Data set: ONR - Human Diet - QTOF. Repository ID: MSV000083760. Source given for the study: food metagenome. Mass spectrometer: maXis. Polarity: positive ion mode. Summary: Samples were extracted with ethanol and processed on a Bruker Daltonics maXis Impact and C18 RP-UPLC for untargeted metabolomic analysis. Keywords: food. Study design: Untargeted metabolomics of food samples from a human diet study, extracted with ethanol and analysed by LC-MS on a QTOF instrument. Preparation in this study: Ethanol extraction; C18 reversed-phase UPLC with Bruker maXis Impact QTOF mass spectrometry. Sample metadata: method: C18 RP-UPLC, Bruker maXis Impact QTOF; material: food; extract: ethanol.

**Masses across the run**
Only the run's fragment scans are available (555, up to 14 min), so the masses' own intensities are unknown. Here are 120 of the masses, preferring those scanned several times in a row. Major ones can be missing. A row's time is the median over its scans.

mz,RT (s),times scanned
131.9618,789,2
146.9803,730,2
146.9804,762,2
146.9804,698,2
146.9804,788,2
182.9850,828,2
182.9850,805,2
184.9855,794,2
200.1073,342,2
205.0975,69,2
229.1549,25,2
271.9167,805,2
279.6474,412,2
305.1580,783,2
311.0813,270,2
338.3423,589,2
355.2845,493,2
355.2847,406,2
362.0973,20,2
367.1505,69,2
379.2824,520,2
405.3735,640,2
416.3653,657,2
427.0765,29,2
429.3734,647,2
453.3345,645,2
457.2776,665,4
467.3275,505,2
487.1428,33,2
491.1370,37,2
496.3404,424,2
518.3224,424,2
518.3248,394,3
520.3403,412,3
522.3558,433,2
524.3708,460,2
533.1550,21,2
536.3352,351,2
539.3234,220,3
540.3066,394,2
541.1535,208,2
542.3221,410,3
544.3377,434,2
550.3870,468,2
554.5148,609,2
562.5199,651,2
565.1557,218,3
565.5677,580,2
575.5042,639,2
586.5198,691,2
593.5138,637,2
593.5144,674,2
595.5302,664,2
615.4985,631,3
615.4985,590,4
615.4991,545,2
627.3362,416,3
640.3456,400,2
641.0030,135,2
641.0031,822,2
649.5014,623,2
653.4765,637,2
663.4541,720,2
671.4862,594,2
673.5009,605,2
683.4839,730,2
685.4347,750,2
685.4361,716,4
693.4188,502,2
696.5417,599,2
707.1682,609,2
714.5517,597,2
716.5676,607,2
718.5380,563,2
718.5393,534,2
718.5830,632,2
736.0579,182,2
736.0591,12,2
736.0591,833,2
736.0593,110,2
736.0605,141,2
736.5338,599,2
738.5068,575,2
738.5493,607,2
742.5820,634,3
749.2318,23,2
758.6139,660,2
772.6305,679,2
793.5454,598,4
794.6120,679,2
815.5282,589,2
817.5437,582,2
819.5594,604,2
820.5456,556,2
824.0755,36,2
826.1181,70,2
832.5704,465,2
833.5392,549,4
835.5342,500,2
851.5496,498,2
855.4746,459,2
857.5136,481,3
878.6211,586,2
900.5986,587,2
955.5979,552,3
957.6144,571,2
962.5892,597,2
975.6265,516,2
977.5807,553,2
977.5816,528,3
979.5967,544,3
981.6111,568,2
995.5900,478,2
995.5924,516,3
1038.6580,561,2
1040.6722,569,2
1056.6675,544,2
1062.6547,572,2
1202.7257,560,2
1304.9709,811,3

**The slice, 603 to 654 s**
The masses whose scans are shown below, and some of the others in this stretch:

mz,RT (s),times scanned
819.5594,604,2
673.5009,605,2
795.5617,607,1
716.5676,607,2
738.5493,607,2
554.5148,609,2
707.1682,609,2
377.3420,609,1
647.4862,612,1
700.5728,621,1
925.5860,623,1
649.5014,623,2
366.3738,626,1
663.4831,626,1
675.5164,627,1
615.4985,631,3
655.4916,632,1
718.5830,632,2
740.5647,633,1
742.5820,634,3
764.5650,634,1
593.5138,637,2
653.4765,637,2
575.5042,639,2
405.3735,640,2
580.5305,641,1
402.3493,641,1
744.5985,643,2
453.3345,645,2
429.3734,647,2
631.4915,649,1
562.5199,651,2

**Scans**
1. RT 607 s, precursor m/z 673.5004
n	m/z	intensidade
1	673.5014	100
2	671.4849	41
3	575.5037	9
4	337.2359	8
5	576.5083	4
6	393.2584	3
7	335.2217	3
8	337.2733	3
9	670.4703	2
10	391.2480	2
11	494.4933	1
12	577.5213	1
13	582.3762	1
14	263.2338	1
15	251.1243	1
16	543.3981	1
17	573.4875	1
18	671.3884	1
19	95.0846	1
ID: Ion formula probably C39H70NaO7+. This scan alone may not settle the call.

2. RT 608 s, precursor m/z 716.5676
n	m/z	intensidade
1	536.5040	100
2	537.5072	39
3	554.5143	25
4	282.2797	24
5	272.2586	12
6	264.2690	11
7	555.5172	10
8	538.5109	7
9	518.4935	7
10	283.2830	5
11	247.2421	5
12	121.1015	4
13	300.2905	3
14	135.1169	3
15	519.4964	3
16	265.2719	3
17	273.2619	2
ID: C40H78NO9+; most likely C40H77NO9 as [M+H]+. No structure assigned. Estimated probability 0.99.
Annotated peaks:
- 247.2421 = C18H31+
- 264.2690 = C18H34N+
- 272.2586 = C16H34NO2+
- 282.2797 = C18H36NO+
- 518.4935 = C34H64NO2+
- 536.5040 = C34H66NO3+
- 554.5143 = C34H68NO4+

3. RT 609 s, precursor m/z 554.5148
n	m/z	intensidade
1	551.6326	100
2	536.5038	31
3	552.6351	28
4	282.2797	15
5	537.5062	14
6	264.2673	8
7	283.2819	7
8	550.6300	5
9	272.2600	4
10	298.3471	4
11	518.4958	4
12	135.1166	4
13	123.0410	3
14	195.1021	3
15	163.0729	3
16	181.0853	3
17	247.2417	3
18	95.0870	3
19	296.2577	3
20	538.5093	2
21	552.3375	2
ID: Composition C34H68NO4+; not identified further. Much of the strong signal is not assigned to this ion.

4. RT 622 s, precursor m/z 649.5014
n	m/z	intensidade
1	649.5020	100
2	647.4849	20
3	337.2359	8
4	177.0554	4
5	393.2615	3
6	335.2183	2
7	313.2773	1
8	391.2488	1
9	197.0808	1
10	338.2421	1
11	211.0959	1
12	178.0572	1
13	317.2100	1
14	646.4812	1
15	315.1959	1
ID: Ion formula probably C37H70NaO7+.

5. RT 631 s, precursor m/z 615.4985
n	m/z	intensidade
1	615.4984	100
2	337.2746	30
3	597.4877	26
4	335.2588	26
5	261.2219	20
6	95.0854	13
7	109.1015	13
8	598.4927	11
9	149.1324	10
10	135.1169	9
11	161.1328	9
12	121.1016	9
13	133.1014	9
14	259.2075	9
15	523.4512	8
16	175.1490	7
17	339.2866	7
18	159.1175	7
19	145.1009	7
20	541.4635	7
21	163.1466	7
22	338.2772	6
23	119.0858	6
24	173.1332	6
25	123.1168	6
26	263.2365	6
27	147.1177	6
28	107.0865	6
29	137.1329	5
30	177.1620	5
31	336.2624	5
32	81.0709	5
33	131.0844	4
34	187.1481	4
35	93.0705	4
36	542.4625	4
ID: Composition C39H67O5+; not identified further. Estimated probability 1.00.
Annotated peaks:
- 81.0709 = C6H9+
- 93.0705 = C7H9+
- 95.0854 = C7H11+
- 107.0865 = C8H11+
- 109.1015 = C8H13+
- 119.0858 = C9H11+
- 121.1016 = C9H13+
- 123.1168 = C9H15+
- 133.1014 = C10H13+
- 135.1169 = C10H15+
- 137.1329 = C10H17+
- 145.1009 = C11H13+
- 147.1177 = C11H15+
- 149.1324 = C11H17+
- 159.1175 = C12H15+
- 161.1328 = C12H17+
- 173.1332 = C13H17+
- 175.1490 = C13H19+
- 187.1481 = C14H19+
- 261.2219 = C18H29O+
- 335.2588 = C21H35O3+
- 337.2746 = C21H37O3+
- 523.4512 = C36H59O2+ loss of C3H8O3
- 541.4635 = C36H61O3+ loss of C3H6O2
- 597.4877 = C39H65O4+ loss of H2O
- 615.4984 = C39H67O5+ precursor

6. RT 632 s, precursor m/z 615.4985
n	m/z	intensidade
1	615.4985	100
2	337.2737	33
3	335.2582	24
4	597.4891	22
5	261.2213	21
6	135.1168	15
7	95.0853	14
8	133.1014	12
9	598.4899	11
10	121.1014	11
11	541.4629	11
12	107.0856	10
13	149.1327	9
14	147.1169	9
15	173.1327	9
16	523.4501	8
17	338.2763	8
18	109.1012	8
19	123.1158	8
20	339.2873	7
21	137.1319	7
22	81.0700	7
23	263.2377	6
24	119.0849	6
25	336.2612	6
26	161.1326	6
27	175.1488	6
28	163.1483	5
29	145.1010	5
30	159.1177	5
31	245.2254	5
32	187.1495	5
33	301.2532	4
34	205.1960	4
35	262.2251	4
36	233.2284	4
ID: Composition C39H67O5+; not identified further. Estimated probability 1.00. Likely class: Glycerolipids.
Annotated peaks:
- 81.0700 = C6H9+
- 95.0853 = C7H11+
- 107.0856 = C8H11+
- 109.1012 = C8H13+
- 119.0849 = C9H11+
- 121.1014 = C9H13+
- 133.1014 = C10H13+
- 135.1168 = C10H15+
- 137.1319 = C10H17+
- 145.1010 = C11H13+
- 147.1169 = C11H15+
- 149.1327 = C11H17+
- 159.1177 = C12H15+
- 161.1326 = C12H17+
- 163.1483 = C12H19+
- 173.1327 = C13H17+
- 175.1488 = C13H19+
- 187.1495 = C14H19+
- 205.1960 = C15H25+
- 261.2213 = C18H29O+
- 263.2377 = C18H31O+
- 301.2532 = C21H33O+
- 335.2582 = C21H35O3+
- 337.2737 = C21H37O3+
- 541.4629 = C36H61O3+ loss of C3H6O2
- 597.4891 = C39H65O4+ loss of H2O
- 615.4985 = C39H67O5+ precursor

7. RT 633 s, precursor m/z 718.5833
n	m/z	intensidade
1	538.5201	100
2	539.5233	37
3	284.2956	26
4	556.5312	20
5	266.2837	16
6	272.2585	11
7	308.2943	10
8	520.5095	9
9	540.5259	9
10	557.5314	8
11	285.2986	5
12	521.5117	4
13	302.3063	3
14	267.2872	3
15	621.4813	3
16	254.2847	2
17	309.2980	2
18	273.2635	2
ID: Probably HexCer 34:0;O3, C40H79NO9, as [M+H]+. Estimated probability 0.76.
Annotated peaks:
- 272.2585 = C16H34NO2+
- 284.2956 = C18H38NO+
- 520.5095 = C34H66NO2+
- 538.5201 = C34H68NO3+
- 556.5312 = C34H70NO4+
- 557.5314 = C38H69O2+

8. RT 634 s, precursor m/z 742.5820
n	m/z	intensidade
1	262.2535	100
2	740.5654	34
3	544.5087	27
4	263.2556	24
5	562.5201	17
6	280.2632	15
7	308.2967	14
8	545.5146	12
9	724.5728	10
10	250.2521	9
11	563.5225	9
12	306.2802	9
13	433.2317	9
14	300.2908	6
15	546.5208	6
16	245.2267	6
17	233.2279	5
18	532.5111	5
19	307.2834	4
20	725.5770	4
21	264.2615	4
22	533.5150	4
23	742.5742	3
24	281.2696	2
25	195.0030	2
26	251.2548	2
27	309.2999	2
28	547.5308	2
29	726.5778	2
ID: C42H80NO9+; most likely C42H79NO9 as [M+H]+. No structure assigned. Estimated probability 0.97.
Annotated peaks:
- 233.2279 = C17H29+
- 245.2267 = C18H29+
- 262.2535 = C18H32N+
- 300.2908 = C18H38NO2+
- 306.2802 = C20H36NO+
- 532.5111 = C35H66NO2+
- 544.5087 = C36H66NO2+
- 562.5201 = C36H68NO3+
- 724.5728 = C42H78NO8+ loss of H2O

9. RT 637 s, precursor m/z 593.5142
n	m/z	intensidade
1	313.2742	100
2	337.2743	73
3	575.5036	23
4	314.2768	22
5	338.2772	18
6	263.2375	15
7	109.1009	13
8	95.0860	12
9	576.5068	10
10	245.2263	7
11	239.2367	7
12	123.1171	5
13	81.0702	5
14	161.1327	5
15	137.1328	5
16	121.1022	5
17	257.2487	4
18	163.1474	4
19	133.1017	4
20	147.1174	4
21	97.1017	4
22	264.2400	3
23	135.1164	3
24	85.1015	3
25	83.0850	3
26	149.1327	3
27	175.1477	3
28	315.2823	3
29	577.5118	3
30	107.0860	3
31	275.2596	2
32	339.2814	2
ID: C37H69O5+; most likely C37H68O5 as [M+H]+. No structure assigned. Estimated probability 1.00.
Annotated peaks:
- 81.0702 = C6H9+
- 95.0860 = C7H11+
- 109.1009 = C8H13+
- 121.1022 = C9H13+
- 123.1171 = C9H15+
- 137.1328 = C10H17+
- 161.1327 = C12H17+
- 239.2367 = C16H31O+
- 245.2263 = C18H29+
- 257.2487 = C16H33O2+
- 263.2375 = C18H31O+
- 313.2742 = C19H37O3+
- 337.2743 = C21H37O3+
- 575.5036 = C37H67O4+ loss of H2O

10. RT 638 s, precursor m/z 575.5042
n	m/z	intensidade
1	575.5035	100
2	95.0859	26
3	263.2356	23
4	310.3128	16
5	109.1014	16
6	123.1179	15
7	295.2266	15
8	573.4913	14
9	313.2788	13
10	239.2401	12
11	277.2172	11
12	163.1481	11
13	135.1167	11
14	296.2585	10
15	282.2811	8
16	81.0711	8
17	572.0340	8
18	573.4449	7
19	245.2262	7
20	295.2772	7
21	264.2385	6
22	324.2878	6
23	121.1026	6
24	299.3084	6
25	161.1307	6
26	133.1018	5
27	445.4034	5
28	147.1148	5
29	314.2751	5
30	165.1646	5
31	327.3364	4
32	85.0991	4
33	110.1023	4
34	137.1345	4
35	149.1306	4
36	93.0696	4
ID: Comes out with scan 9, and together they fit one molecule, C37H68O5, as [M+H]+ there and [M+H-H2O]+ here. The ion is then C37H67O4+.

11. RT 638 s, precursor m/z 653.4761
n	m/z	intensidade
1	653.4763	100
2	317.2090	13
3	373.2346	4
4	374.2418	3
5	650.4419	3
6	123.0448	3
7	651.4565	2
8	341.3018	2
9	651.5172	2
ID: Composition C39H66NaO6+; not identified further. Another ion of the same compound would help confirm this.

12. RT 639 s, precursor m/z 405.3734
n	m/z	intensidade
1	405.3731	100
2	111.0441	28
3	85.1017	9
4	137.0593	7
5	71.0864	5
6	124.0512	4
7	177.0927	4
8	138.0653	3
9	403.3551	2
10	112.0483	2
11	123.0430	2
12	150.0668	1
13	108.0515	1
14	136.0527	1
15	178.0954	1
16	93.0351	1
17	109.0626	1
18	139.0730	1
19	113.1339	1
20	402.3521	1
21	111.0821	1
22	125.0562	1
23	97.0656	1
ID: [M+H]+ of C27H48O2; a weak lead is 5-henicosylbenzene-1,3-diol, CCCCCCCCCCCCCCCCCCCCCc1cc(O)cc(O)c1 or something close to it. This scan alone may not settle the call. Estimated probability 0.64.
Annotated peaks:
- 71.0864 = C5H11+
- 85.1017 = C6H13+
- 111.0441 = C6H7O2+
- 137.0593 = C8H9O2+
- 405.3731 = C27H49O2+ precursor

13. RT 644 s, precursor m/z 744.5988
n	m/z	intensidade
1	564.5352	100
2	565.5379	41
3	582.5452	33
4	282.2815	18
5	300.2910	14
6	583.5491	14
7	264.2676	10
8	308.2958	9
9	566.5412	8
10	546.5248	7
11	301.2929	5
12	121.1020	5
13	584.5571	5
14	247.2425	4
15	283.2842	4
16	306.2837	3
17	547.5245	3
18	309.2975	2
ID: Lipid HexCer 36:1;O3 (C42H81NO9, [M+H]+); chains and positions are not fixed.

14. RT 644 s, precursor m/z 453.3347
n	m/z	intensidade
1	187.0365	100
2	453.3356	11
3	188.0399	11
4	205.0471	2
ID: Ion formula probably C28H46NaO3+. Estimated probability 0.58.
Ranked candidates for C28H46O3 [M+Na]+:
- Cc1c(O)cc2c(c1C=O)OC(C)(CCCC(C)CCCC(C)CCCC(C)C)CC2, p=11%
- Cc1cc(O)c(C=O)c2c1OC(C)(CCCC(C)CCCC(C)CCCC(C)C)CC2, p=10%
- CC(=O)c1c(O)ccc2c1OC(C)(CCCC(C)CCCC(C)CCCC(C)C)CC2, p=6%
- CC(=O)c1cc2c(cc1O)OC(C)(CCCC(C)CCCC(C)CCCC(C)C)CC2, p=4%
- not listed, p=69%
Annotated peaks:
- 187.0365 = C9H8NaO3+
- 453.3356 = C28H46NaO3+ precursor

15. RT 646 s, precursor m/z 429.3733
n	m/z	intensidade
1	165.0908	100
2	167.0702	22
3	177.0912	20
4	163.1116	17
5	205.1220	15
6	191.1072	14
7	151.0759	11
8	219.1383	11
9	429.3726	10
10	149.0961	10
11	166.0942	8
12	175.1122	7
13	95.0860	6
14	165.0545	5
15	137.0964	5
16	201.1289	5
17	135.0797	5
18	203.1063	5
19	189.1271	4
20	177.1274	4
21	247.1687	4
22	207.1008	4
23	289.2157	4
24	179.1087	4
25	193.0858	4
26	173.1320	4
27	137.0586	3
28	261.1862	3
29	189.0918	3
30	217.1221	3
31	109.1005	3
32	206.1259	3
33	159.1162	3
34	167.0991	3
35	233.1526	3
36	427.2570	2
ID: Ion formula probably C29H49O2+. Estimated probability 0.58.
Annotated peaks:
- 95.0860 = C7H11+
- 137.0964 = C9H13O+
- 149.0961 = C10H13O+
- 151.0759 = C9H11O2+
- 163.1116 = C11H15O+
- 165.0908 = C10H13O2+
- 175.1122 = C12H15O+
- 177.0912 = C11H13O2+
- 177.1274 = C12H17O+
- 189.1271 = C13H17O+
- 191.1072 = C12H15O2+
- 203.1063 = C13H15O2+
- 205.1220 = C13H17O2+
- 219.1383 = C14H19O2+
- 429.3726 = C29H49O2+ precursor

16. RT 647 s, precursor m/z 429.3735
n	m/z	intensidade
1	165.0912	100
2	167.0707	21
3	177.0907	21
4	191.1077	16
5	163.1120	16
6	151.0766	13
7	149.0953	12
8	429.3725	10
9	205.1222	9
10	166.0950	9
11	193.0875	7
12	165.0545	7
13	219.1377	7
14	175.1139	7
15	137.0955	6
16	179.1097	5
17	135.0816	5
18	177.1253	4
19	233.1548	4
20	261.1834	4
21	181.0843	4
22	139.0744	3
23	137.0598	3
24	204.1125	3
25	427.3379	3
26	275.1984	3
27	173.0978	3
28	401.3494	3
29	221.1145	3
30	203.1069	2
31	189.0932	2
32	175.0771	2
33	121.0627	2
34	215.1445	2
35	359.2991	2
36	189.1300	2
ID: Composition C29H49O2+; not identified further. This scan alone may not settle the call. Estimated probability 0.94.
Annotated peaks:
- 135.0816 = C9H11O+
- 137.0955 = C9H13O+
- 151.0766 = C9H11O2+
- 163.1120 = C11H15O+
- 165.0912 = C10H13O2+
- 177.0907 = C11H13O2+
- 191.1077 = C12H15O2+
- 205.1222 = C13H17O2+
- 219.1377 = C14H19O2+
- 429.3725 = C29H49O2+ precursor

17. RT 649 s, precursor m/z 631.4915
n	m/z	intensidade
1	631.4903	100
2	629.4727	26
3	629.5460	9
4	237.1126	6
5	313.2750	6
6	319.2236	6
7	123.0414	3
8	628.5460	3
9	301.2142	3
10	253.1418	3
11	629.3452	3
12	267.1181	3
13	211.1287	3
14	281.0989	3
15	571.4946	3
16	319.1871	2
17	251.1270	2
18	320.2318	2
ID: Composition C37H68NaO6+; not identified further. This scan alone may not settle the call.

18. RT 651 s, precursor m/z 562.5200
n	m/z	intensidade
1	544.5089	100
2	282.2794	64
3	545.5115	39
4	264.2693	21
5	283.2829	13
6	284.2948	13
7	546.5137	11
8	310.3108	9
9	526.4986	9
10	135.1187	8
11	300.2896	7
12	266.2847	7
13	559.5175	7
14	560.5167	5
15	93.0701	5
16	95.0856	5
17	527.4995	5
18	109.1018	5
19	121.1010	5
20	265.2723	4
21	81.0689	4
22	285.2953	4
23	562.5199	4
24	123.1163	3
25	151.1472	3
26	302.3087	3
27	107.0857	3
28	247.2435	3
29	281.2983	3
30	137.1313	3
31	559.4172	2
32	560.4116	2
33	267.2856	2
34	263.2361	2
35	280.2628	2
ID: A weak lead: Cer 36:3;O2, C36H67NO3, [M+H]+. Estimated probability 0.55.
Annotated peaks:
- 93.0701 = C7H9+
- 95.0856 = C7H11+
- 109.1018 = C8H13+
- 121.1010 = C9H13+
- 264.2693 = C18H34N+
- 266.2847 = C18H36N+
- 282.2794 = C18H36NO+
- 284.2948 = C18H38NO+
- 300.2896 = C18H38NO2+
- 310.3108 = C20H40NO+
- 526.4986 = C36H64NO+ loss of 2 H2O
- 544.5089 = C36H66NO2+ loss of H2O
- 562.5199 = C36H68NO3+ precursor

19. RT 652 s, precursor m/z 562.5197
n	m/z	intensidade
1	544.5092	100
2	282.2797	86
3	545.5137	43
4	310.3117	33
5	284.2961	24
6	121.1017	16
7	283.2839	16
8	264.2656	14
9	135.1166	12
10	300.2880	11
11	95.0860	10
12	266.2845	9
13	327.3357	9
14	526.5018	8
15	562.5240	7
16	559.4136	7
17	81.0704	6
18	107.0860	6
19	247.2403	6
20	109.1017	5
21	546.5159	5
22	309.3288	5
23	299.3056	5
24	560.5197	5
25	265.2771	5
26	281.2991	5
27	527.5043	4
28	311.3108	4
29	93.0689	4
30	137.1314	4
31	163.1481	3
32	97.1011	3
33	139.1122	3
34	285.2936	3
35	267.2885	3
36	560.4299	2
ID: A weak lead: Cer 36:3;O2, C36H67NO3, [M+H]+. Estimated probability 0.54.
Annotated peaks:
- 81.0704 = C6H9+
- 95.0860 = C7H11+
- 107.0860 = C8H11+
- 109.1017 = C8H13+
- 121.1017 = C9H13+
- 135.1166 = C10H15+
- 266.2845 = C18H36N+
- 282.2797 = C18H36NO+
- 284.2961 = C18H38NO+
- 310.3117 = C20H40NO+
- 544.5092 = C36H66NO2+ loss of H2O

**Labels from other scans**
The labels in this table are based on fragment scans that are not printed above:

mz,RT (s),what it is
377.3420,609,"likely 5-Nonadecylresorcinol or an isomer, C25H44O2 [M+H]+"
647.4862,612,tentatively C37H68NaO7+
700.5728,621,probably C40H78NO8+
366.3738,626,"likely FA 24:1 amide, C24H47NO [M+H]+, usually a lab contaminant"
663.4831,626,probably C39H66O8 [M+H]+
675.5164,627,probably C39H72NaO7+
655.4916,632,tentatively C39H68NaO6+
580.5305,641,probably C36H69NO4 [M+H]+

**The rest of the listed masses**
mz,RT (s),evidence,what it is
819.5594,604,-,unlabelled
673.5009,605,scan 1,tentatively C39H70NaO7+
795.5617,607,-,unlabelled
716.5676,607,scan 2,probably C40H77NO9 [M+H]+
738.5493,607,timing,probably [M+Na]+ of the molecule that gives 716.5676 (C40H77NO9)
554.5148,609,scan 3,probably C34H68NO4+ (the spectrum may be mixed)
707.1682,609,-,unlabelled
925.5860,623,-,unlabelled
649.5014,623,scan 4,tentatively C37H70NaO7+
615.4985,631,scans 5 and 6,C39H67O5+
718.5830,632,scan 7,"likely HexCer 34:0;O3, C40H79NO9 [M+H]+"
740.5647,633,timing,probably [M+Na]+ of the molecule that gives 718.5830 (likely HexCer 34:0;O3)
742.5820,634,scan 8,probably C42H79NO9 [M+H]+
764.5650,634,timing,probably [M+Na]+ of the molecule that gives 742.5820 (C42H79NO9)
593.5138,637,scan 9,probably C37H68O5 [M+H]+
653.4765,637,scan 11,probably C39H66NaO6+
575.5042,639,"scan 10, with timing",probably [M+H-H2O]+ of the molecule that gives 593.5138 (C37H68O5)
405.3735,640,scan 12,"tentatively 5-henicosylbenzene-1,3-diol or an isomer, C27H48O2 [M+H]+"
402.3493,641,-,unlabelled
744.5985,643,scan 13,"likely HexCer 36:1;O3, C42H81NO9 [M+H]+"
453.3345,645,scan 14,tentatively C28H46NaO3+
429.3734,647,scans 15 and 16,tentatively C29H49O2+
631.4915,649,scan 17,probably C37H68NaO6+
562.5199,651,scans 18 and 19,"tentatively Cer 36:3;O2, C36H67NO3 [M+H]+"

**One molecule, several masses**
- At 607 s, 2 masses probably come from one molecule, C40H77NO9: 716.5676 [M+H]+ and 738.5493 [M+Na]+.
- At 632 s, 2 masses probably come from one molecule, likely HexCer 34:0;O3 (C40H79NO9): 718.5830 [M+H]+ and 740.5647 [M+Na]+.
- At 634 s, 2 masses probably come from one molecule, C42H79NO9: 742.5820 [M+H]+ and 764.5650 [M+Na]+.
- At 637 s, 2 masses probably come from one molecule, C37H68O5: 593.5138 [M+H]+ and 575.5042 [M+H-H2O]+.